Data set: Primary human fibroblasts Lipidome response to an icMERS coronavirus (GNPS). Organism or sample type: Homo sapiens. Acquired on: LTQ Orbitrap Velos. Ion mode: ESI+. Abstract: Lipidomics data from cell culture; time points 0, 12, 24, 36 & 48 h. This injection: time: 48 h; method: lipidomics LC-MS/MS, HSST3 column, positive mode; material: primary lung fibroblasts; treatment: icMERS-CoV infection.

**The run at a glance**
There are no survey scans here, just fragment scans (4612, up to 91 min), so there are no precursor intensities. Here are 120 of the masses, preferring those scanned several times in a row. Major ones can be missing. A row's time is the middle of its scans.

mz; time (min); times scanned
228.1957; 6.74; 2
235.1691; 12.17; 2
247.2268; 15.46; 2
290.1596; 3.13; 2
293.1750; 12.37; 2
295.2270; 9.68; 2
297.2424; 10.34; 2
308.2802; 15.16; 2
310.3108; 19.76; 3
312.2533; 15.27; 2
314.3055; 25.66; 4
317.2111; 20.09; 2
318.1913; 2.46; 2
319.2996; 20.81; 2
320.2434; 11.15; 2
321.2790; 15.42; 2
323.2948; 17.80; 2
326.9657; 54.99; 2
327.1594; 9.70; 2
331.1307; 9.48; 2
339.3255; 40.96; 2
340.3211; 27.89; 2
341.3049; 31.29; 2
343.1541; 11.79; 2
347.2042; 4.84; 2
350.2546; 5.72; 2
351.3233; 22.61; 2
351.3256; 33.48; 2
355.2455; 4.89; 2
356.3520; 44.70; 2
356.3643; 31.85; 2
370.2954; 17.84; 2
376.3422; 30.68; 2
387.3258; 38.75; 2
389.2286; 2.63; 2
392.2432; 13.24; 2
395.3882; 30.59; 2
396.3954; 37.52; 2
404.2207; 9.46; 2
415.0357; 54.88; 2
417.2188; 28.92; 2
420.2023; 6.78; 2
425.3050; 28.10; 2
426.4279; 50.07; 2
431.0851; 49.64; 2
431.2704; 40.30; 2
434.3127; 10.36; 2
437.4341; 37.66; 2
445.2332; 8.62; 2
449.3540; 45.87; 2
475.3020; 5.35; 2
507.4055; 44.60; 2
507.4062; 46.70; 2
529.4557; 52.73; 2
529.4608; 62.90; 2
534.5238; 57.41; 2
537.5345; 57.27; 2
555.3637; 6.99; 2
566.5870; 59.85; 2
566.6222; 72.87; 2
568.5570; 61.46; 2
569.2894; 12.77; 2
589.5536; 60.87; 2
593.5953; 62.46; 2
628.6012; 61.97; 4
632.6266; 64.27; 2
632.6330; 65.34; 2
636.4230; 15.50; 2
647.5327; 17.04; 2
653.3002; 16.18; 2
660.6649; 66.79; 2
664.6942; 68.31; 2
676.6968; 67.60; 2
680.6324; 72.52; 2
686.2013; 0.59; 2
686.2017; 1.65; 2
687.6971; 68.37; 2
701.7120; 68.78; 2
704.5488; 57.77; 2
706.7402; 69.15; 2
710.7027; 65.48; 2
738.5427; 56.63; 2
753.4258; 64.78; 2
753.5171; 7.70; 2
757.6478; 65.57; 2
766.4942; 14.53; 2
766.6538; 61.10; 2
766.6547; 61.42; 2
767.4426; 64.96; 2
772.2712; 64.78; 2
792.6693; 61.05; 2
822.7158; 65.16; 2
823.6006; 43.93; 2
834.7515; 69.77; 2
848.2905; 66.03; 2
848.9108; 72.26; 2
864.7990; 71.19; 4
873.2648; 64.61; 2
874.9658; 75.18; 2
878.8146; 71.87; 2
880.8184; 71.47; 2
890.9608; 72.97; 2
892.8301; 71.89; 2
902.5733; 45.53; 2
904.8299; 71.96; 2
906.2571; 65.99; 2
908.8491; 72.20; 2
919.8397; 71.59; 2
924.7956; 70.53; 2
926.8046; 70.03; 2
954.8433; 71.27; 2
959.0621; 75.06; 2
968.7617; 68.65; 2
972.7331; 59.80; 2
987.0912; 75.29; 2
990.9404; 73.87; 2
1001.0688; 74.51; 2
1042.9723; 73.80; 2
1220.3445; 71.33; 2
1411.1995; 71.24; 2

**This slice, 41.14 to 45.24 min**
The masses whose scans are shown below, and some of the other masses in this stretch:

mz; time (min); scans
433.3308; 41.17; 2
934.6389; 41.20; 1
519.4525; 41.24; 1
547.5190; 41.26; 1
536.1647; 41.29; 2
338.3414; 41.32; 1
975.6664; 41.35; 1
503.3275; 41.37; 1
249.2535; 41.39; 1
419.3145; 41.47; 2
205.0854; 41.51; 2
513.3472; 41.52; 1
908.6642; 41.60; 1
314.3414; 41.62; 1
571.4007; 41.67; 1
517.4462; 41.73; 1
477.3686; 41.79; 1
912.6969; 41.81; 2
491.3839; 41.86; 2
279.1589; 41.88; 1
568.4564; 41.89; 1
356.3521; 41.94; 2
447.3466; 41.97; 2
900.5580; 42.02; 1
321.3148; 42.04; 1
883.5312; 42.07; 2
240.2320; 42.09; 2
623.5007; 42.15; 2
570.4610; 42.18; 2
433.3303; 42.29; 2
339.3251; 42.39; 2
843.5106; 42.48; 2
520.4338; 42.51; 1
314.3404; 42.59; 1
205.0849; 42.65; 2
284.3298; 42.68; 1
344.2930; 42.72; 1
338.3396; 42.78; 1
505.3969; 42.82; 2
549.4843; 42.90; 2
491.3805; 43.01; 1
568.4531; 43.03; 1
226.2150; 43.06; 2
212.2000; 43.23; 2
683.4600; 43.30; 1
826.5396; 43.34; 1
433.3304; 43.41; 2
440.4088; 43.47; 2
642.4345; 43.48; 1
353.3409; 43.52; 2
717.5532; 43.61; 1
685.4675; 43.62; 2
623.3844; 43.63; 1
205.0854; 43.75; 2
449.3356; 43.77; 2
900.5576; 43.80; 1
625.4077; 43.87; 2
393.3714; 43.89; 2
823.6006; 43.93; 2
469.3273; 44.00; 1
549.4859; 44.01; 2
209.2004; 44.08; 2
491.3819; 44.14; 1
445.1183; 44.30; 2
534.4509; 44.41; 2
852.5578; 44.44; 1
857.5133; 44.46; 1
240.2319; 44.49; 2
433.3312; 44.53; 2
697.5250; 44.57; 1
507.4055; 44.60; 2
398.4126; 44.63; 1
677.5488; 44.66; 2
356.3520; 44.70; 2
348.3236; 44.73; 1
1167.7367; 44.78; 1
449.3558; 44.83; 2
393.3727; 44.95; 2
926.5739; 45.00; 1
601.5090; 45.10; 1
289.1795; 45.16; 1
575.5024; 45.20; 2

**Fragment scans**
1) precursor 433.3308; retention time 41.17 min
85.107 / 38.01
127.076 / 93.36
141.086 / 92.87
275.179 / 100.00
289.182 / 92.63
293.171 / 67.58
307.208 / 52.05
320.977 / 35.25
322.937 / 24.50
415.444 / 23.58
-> Tentative composition C27H45O4+. Much of the strong signal is not assigned to this ion.

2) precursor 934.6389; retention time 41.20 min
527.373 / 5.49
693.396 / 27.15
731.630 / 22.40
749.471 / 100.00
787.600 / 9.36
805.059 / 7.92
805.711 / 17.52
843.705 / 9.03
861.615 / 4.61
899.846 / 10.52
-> Tentative composition C56H88NO10+. A better scan would help confirm this. Much of the strong signal is not assigned to this ion.

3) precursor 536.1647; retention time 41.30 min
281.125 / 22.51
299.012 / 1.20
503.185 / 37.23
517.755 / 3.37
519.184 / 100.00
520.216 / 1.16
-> Reads as siloxane background ion. A better scan would help confirm this. Estimated probability 0.93.

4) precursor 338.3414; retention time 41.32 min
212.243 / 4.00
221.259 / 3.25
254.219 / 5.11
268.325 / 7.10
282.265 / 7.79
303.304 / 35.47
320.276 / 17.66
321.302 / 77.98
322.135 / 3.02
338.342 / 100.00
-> Tentative composition C22H44NO+.

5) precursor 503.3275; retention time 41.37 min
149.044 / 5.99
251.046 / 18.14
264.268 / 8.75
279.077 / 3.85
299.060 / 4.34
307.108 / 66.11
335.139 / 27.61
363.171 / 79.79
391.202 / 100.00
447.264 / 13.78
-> Tentatively bis(2,4-ditert-butylphenyl) ethyl phosphate, CCOP(=O)(Oc1ccc(C(C)(C)C)cc1C(C)(C)C)Oc1ccc(C(C)(C)C)cc1C(C)(C)C or a related isomer (C30H47O4P, [M+H]+). Estimated probability 0.51.
Candidates for C30H47O4P [M+H]+, with the chance of each: 0.47 bis(2,4-ditert-butylphenyl) ethyl phosphate, CCOP(=O)(Oc1ccc(C(C)(C)C)cc1C(C)(C)C)Oc1ccc(C(C)(C)C)cc1C(C)(C)C | 0.53 other
Peak assignments: 447.264: C26H40O4P+ (loss of C4H8) | 391.202: C22H32O4P+ (loss of C8H16) | 363.171: C20H28O4P+ (loss of C10H20) | 335.139: C18H24O4P+ (loss of C12H24) | 307.108: C16H20O4P+ (loss of C14H28) | 251.046: C12H12O4P+

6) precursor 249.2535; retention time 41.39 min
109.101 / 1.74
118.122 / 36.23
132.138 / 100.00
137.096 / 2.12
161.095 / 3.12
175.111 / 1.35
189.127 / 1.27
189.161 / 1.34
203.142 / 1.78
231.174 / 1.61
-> Small ions: 132.138 C7H18NO+, 118.122 C6H16NO+.

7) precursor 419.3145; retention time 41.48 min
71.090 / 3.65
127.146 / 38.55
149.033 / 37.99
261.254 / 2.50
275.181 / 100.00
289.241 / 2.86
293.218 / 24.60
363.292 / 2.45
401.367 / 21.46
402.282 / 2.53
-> The ion is C26H43O4+. A better scan would help confirm this. Much of the strong signal is not assigned to this ion.

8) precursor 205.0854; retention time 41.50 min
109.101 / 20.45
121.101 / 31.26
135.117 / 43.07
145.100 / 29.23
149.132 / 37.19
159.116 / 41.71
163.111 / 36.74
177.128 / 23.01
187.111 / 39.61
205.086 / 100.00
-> The ion is C12H13O3+. A better scan would help confirm this.

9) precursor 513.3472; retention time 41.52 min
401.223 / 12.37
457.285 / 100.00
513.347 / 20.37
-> Tentative composition C32H50O3P+. Estimated probability 0.72.
Candidates for C32H49O3P [M+H]+, with the chance of each: 0.12 CC(C)COp1oc2c(C(C)(C)C)cc(C(C)(C)C)cc2c2cc(C(C)(C)C)cc(C(C)(C)C)c2o1 | 0.08 CCCCOp1oc2c(C(C)(C)C)cc(C(C)(C)C)cc2c2cc(C(C)(C)C)cc(C(C)(C)C)c2o1 (in silico) | 0.04 CC(C)COp1oc2c(CC(C)C)cc(CC(C)C)cc2c2cc(CC(C)C)cc(CC(C)C)c2o1 | 0.76 other
Peak assignments: 513.347: C32H50O3P+ precursor | 457.285: C28H42O3P+ (loss of C4H8) | 401.223: C24H34O3P+ (loss of C8H16)

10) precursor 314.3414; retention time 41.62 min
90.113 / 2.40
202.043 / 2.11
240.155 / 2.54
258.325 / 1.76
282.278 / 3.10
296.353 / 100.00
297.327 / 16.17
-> Tentative composition C20H44NO+.

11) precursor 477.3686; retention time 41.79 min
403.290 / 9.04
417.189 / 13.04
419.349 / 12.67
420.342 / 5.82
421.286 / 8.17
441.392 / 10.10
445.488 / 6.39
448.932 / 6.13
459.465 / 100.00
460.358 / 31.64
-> Tentative composition C28H49N2O4+. Much of the strong signal is not assigned to this ion.

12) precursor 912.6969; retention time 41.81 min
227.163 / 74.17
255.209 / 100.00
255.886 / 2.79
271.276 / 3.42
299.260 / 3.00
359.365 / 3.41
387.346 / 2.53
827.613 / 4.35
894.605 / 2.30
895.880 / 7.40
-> C48H98NO14+; most likely C48H94O14 as [M+NH4]+. No structure assigned. A better scan would help confirm this. Estimated probability 0.82.
Candidates for C48H94O14 [M+NH4]+, with the chance of each: 0.19 CCCCCCCCCCCCCC(=O)OCCOCCOCCOCCOCCOCCOCCOCCOCCOCCOCCOC(=O)CCCCCCCCCCC (in silico) | 0.81 other
Peak assignments: 827.613: C43H87O14+ (loss of C5H11N) | 255.209: C19H27+ | 227.163: C13H23O3+

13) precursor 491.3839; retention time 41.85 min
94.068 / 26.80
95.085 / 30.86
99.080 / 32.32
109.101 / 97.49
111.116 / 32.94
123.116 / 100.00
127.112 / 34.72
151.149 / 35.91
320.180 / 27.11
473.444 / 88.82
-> Tentative composition C29H51N2O4+. Estimated probability 0.51.
Candidates for C29H47NO4 [M+NH4]+, with the chance of each: 0.34 CC(=O)OC1CCC2(C)C(=C([N+](=O)[O-])CC3C2CCC2(C)C(C(C)CCCC(C)C)CCC32)C1 | 0.66 other
Peak assignments: 151.149: C11H19+ | 127.112: C8H15O+ | 123.116: C9H15+ | 111.116: C8H15+ | 109.101: C8H13+ | 99.080: C6H11O+ | 95.085: C7H11+

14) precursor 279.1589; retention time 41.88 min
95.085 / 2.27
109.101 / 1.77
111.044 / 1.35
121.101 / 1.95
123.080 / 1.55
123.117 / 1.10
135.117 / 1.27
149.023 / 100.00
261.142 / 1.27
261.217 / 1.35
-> Tentatively Dibutyl phthalate, CCCCOC(=O)c1ccccc1C(=O)OCCCC or a related isomer (C16H22O4, [M+H]+). Estimated probability 0.52.
Peak assignments: 149.023: C8H5O3+ (loss of C8H18O)

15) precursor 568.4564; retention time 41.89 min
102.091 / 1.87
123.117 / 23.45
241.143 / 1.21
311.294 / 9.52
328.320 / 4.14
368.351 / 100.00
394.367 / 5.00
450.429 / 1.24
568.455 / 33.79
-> C33H62NO6+; most likely C33H61NO6 as [M+H]+. No structure assigned. Estimated probability 0.83.
Candidates for C33H61NO6 [M+H]+, with the chance of each: 0.21 CCCCCCCCCCCCCCCCCC(=O)OCCN1C(C)(C)CC(OC(=O)CCC(=O)O)CC1(C)C (in silico) | 0.79 other
Peak assignments: 568.455: C33H62NO6+ precursor | 394.367: C25H48NO2+ (loss of C8H14O4) | 368.351: C23H46NO2+ | 328.320: C20H42NO2+ | 311.294: C20H39O2+ | 123.117: C9H15+

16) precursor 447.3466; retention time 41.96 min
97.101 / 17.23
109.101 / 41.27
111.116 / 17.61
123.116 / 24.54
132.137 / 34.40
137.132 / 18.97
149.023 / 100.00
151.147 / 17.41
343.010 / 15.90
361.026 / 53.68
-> Tentative composition C28H47O4+. Estimated probability 0.86.
Candidates for C28H46O4 [M+H]+, with the chance of each: 0.06 Didecyl phthalate, CCCCCCCCCCOC(=O)c1ccccc1C(=O)OCCCCCCCCCC | 0.04 bis(2-propylheptyl) benzene-1,2-dicarboxylate, CCCCCC(CCC)COC(=O)c1ccccc1C(=O)OCC(CCC)CCCCC | 0.90 other
Peak assignments: 151.147: C11H19+ | 149.023: C8H5O3+ | 137.132: C10H17+ | 123.116: C9H15+ | 111.116: C8H15+ | 109.101: C8H13+ | 97.101: C7H13+

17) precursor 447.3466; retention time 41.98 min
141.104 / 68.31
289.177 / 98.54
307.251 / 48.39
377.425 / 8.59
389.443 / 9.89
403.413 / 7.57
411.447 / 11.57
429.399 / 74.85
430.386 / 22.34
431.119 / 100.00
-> Tentative composition C28H47O4+. Much of the strong signal is not assigned to this ion.

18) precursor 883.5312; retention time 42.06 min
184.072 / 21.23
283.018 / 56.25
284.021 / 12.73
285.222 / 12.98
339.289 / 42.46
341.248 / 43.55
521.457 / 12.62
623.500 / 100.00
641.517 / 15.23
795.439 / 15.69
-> Probably PI 38:6, C47H79O13P, as [M+H]+. Estimated probability 0.89.
Peak assignments: 795.439: C42H68O12P+ (loss of C5H12O) | 521.457: C33H61O4+ | 341.248: C23H33O2+ | 339.289: C21H39O3+ | 285.222: C20H29O+

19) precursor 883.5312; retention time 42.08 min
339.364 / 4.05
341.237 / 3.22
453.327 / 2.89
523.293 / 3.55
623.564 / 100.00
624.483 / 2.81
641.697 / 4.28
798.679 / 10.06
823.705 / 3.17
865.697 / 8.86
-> Probably PI 38:6, C47H79O13P, as [M+H]+. A better scan would help confirm this. Estimated probability 0.88.

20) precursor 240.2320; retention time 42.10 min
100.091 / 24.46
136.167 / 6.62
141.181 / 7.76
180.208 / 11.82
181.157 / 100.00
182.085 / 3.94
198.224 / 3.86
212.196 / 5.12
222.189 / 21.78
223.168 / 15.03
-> Tentative composition C15H30NO+. Estimated probability 0.83.
Peak assignments: 181.157: C12H21O+ (loss of C3H9N)

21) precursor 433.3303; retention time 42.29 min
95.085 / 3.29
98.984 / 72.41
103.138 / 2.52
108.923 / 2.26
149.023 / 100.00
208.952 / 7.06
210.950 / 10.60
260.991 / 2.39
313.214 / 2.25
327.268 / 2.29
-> Tentative composition C27H45O4+. Estimated probability 0.58.
Candidates for C27H44O4 [M+H]+, with the chance of each: 0.16 2-O-decyl 1-O-nonyl benzene-1,2-dicarboxylate, CCCCCCCCCCOC(=O)c1ccccc1C(=O)OCCCCCCCCC | 0.84 other
Peak assignments: 149.023: C8H5O3+

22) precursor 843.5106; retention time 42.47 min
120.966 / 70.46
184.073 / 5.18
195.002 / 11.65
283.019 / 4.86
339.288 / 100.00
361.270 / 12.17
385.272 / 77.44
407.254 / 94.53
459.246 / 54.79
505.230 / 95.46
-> Tentative composition C46H77NaO10P+.
Peak assignments: 361.270: C21H38NaO3+ | 195.002: C3H9NaO6P+

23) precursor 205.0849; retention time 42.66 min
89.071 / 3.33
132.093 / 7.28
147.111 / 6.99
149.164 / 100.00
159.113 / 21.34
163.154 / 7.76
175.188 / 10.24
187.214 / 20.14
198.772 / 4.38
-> Tentative composition C12H13O3+. A better scan would help confirm this. Much of the strong signal is not assigned to this ion.

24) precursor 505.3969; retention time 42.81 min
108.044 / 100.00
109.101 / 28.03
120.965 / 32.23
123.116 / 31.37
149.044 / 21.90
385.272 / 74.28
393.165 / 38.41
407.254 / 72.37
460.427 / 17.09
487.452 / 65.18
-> Small ions: 123.116 C9H15+, 109.101 C8H13+.

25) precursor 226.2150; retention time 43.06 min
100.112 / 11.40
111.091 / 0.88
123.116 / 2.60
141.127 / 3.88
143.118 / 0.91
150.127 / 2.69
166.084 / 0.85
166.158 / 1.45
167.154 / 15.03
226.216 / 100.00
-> Small ions: 167.154 C10H19N2+, 166.158 C11H20N+, 123.116 C9H15+, 100.112 C6H14N+.

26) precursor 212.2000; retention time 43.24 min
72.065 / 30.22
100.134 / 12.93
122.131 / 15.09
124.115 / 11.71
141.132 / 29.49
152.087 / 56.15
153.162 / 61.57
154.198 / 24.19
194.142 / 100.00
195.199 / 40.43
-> Tentative composition C13H26NO+. Much of the strong signal is not assigned to this ion.

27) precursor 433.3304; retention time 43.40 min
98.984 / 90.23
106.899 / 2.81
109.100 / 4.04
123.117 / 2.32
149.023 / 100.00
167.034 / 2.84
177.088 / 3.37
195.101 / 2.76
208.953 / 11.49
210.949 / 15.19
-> Tentative composition C27H45O4+. Much of the strong signal is not assigned to this ion.

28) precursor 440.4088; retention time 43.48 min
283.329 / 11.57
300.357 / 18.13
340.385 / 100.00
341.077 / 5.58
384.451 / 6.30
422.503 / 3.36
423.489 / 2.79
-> The ion is C27H54NO3+. A better scan would help confirm this. Much of the strong signal is not assigned to this ion.

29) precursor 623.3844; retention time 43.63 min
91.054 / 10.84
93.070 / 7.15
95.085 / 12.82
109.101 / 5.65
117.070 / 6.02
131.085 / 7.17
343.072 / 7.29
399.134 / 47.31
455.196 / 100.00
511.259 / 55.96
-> Ranked ion formulas (unconfirmed): C38H56O5P+ 0.08. Small ions: 131.085 C10H11+, 117.070 C9H9+, 109.101 C8H13+, 95.085 C7H11+, 93.070 C7H9+, 91.054 C7H7+.

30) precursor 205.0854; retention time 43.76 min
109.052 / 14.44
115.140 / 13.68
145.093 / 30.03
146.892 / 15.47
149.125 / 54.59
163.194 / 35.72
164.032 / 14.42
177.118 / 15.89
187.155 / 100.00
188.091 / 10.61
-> Tentative composition C12H13O3+. A better scan would help confirm this. Much of the strong signal is not assigned to this ion.

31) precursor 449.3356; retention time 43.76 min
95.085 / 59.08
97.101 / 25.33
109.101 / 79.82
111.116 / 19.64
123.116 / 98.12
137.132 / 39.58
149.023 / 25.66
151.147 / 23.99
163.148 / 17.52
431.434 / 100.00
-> Small ions: 163.148 C12H19+, 151.147 C11H19+, 137.132 C10H17+, 123.116 C9H15+, 111.116 C8H15+, 109.101 C8H13+, 97.101 C7H13+, 95.085 C7H11+.

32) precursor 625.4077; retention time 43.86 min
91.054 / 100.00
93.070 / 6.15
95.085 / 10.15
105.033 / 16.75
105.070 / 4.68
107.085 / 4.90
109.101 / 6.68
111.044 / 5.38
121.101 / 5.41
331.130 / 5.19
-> Ranked ion formulas (unconfirmed): C38H57O7+ 0.22. Small ions: 121.101 C9H13+, 109.101 C8H13+, 95.085 C7H11+, 93.070 C7H9+, 91.054 C7H7+.

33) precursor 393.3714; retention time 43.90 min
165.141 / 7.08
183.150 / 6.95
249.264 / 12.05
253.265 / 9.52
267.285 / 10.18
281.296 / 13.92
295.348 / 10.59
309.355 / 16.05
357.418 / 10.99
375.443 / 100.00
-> Tentative composition C26H49O2+. A better scan would help confirm this. Much of the strong signal is not assigned to this ion.

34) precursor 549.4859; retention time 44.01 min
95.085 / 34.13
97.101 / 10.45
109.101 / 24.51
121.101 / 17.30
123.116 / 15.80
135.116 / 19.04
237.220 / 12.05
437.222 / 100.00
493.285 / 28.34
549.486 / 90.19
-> Small ions: 135.116 C10H15+, 123.116 C9H15+, 121.101 C9H13+, 109.101 C8H13+, 97.101 C7H13+, 95.085 C7H11+.

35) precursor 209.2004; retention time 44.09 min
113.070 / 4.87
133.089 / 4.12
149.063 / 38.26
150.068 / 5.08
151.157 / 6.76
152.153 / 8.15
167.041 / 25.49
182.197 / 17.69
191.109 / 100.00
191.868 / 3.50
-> The ion is C13H25N2+. A better scan would help confirm this. Much of the strong signal is not assigned to this ion.

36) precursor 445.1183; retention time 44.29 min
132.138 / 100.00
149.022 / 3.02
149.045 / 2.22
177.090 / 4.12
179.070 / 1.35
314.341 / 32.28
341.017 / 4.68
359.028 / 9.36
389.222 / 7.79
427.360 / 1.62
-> Reads as siloxane background ion. Estimated probability 0.95.

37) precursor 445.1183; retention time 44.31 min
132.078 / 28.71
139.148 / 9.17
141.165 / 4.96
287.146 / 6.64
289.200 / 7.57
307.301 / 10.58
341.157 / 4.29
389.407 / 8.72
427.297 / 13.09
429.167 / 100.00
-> Reads as siloxane background ion. A better scan would help confirm this. Estimated probability 0.93.

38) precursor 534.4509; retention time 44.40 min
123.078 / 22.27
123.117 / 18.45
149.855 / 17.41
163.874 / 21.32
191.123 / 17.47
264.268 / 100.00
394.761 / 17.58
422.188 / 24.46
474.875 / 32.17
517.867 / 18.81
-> Tentative composition C33H60NO4+.

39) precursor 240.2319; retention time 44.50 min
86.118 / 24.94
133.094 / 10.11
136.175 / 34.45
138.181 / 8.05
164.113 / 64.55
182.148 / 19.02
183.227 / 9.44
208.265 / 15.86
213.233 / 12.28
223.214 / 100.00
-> Tentative composition C15H30NO+. Much of the strong signal is not assigned to this ion.

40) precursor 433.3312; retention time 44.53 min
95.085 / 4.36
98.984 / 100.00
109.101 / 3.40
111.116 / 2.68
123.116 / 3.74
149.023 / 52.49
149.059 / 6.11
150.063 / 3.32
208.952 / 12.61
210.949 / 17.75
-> Tentative composition C27H45O4+. Much of the strong signal is not assigned to this ion.

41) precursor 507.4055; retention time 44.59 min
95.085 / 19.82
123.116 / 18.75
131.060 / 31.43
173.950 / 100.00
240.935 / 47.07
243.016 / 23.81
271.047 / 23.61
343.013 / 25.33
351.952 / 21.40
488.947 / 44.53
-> Small ions: 131.060 C8H7N2+, 123.116 C9H15+, 95.085 C7H11+.

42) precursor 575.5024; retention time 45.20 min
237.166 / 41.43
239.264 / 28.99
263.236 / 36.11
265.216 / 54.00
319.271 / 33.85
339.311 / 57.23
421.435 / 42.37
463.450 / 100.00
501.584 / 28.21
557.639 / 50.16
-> Tentative composition C37H67O4+.

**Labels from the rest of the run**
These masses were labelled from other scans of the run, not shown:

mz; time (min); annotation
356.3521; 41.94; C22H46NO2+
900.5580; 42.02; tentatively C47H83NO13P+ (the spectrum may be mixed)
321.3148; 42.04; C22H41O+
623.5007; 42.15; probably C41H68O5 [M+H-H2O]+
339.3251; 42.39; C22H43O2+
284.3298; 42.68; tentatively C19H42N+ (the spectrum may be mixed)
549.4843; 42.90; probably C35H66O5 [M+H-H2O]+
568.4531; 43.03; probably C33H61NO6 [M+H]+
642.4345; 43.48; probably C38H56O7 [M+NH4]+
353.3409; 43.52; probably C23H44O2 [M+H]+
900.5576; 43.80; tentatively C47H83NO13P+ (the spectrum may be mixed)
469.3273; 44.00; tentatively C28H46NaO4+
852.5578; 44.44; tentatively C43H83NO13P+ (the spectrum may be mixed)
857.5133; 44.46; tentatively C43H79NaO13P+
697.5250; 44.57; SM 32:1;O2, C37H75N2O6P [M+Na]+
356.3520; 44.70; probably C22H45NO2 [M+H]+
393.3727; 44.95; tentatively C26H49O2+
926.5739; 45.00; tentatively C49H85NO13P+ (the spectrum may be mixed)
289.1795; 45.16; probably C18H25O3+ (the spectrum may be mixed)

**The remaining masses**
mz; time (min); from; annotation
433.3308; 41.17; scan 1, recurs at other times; tentatively C27H45O4+ (the spectrum may be mixed) (perhaps background, or a peak's tail)
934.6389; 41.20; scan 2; tentatively C56H88NO10+ (the spectrum may be mixed)
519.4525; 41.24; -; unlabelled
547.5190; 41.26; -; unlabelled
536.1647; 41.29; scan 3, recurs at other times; probably a siloxane background ion (perhaps background, or a peak's tail)
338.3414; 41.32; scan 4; tentatively C22H44NO+
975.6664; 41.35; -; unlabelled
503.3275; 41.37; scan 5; tentatively bis(2,4-ditert-butylphenyl) ethyl phosphate or an isomer, C30H47O4P [M+H]+, usually a lab contaminant
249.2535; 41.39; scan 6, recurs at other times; unlabelled (perhaps background, or a peak's tail)
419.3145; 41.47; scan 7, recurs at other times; probably C26H43O4+ (the spectrum may be mixed) (perhaps background, or a peak's tail)
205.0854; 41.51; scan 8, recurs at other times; probably C12H13O3+ (perhaps background, or a peak's tail)
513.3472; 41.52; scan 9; tentatively C32H50O3P+
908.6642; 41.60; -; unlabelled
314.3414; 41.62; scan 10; tentatively C20H44NO+
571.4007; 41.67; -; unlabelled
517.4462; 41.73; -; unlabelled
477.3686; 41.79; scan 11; tentatively C28H49N2O4+ (the spectrum may be mixed)
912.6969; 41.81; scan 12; probably C48H94O14 [M+NH4]+
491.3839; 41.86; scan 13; tentatively C29H51N2O4+
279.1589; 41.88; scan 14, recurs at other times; tentatively Dibutyl phthalate or an isomer, C16H22O4 [M+H]+, usually a lab contaminant (perhaps background, or a peak's tail)
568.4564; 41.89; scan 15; probably C33H61NO6 [M+H]+
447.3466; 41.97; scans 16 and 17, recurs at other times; tentatively C28H47O4+ (perhaps background, or a peak's tail)
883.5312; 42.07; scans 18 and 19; likely PI 38:6, C47H79O13P [M+H]+
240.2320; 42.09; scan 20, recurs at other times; tentatively C15H30NO+ (perhaps background, or a peak's tail)
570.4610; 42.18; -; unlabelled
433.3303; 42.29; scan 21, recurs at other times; tentatively C27H45O4+ (perhaps background, or a peak's tail)
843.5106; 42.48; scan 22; tentatively C46H77NaO10P+
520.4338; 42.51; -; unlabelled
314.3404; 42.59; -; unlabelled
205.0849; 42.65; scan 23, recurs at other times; tentatively C12H13O3+ (the spectrum may be mixed) (perhaps background, or a peak's tail)
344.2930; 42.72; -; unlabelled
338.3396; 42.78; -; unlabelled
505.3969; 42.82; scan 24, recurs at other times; unlabelled (perhaps background, or a peak's tail)
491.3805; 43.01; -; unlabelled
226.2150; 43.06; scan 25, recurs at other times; unlabelled (perhaps background, or a peak's tail)
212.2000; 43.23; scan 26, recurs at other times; tentatively C13H26NO+ (the spectrum may be mixed) (perhaps background, or a peak's tail)
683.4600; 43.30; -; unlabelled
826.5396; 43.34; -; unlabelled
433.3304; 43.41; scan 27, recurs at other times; tentatively C27H45O4+ (the spectrum may be mixed) (perhaps background, or a peak's tail)
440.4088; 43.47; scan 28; probably C27H54NO3+ (the spectrum may be mixed)
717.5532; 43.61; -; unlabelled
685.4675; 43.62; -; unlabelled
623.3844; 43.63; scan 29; unlabelled
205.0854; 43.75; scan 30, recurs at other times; tentatively C12H13O3+ (the spectrum may be mixed) (perhaps background, or a peak's tail)
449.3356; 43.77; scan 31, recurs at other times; unlabelled (perhaps background, or a peak's tail)
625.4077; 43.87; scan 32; unlabelled
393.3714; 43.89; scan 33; tentatively C26H49O2+ (the spectrum may be mixed)
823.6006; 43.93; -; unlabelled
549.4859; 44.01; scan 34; unlabelled
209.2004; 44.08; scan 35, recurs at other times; probably C13H25N2+ (the spectrum may be mixed) (perhaps background, or a peak's tail)
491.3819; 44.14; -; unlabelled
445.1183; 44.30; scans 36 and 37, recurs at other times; probably a siloxane background ion (perhaps background, or a peak's tail)
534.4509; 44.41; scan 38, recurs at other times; tentatively C33H60NO4+ (perhaps background, or a peak's tail)
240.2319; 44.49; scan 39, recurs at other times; tentatively C15H30NO+ (the spectrum may be mixed) (perhaps background, or a peak's tail)
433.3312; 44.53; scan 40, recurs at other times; tentatively C27H45O4+ (the spectrum may be mixed) (perhaps background, or a peak's tail)
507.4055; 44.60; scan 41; unlabelled
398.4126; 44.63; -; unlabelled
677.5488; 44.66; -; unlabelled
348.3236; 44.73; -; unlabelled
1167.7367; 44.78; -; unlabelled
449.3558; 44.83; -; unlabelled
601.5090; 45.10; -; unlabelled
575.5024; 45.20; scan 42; tentatively C37H67O4+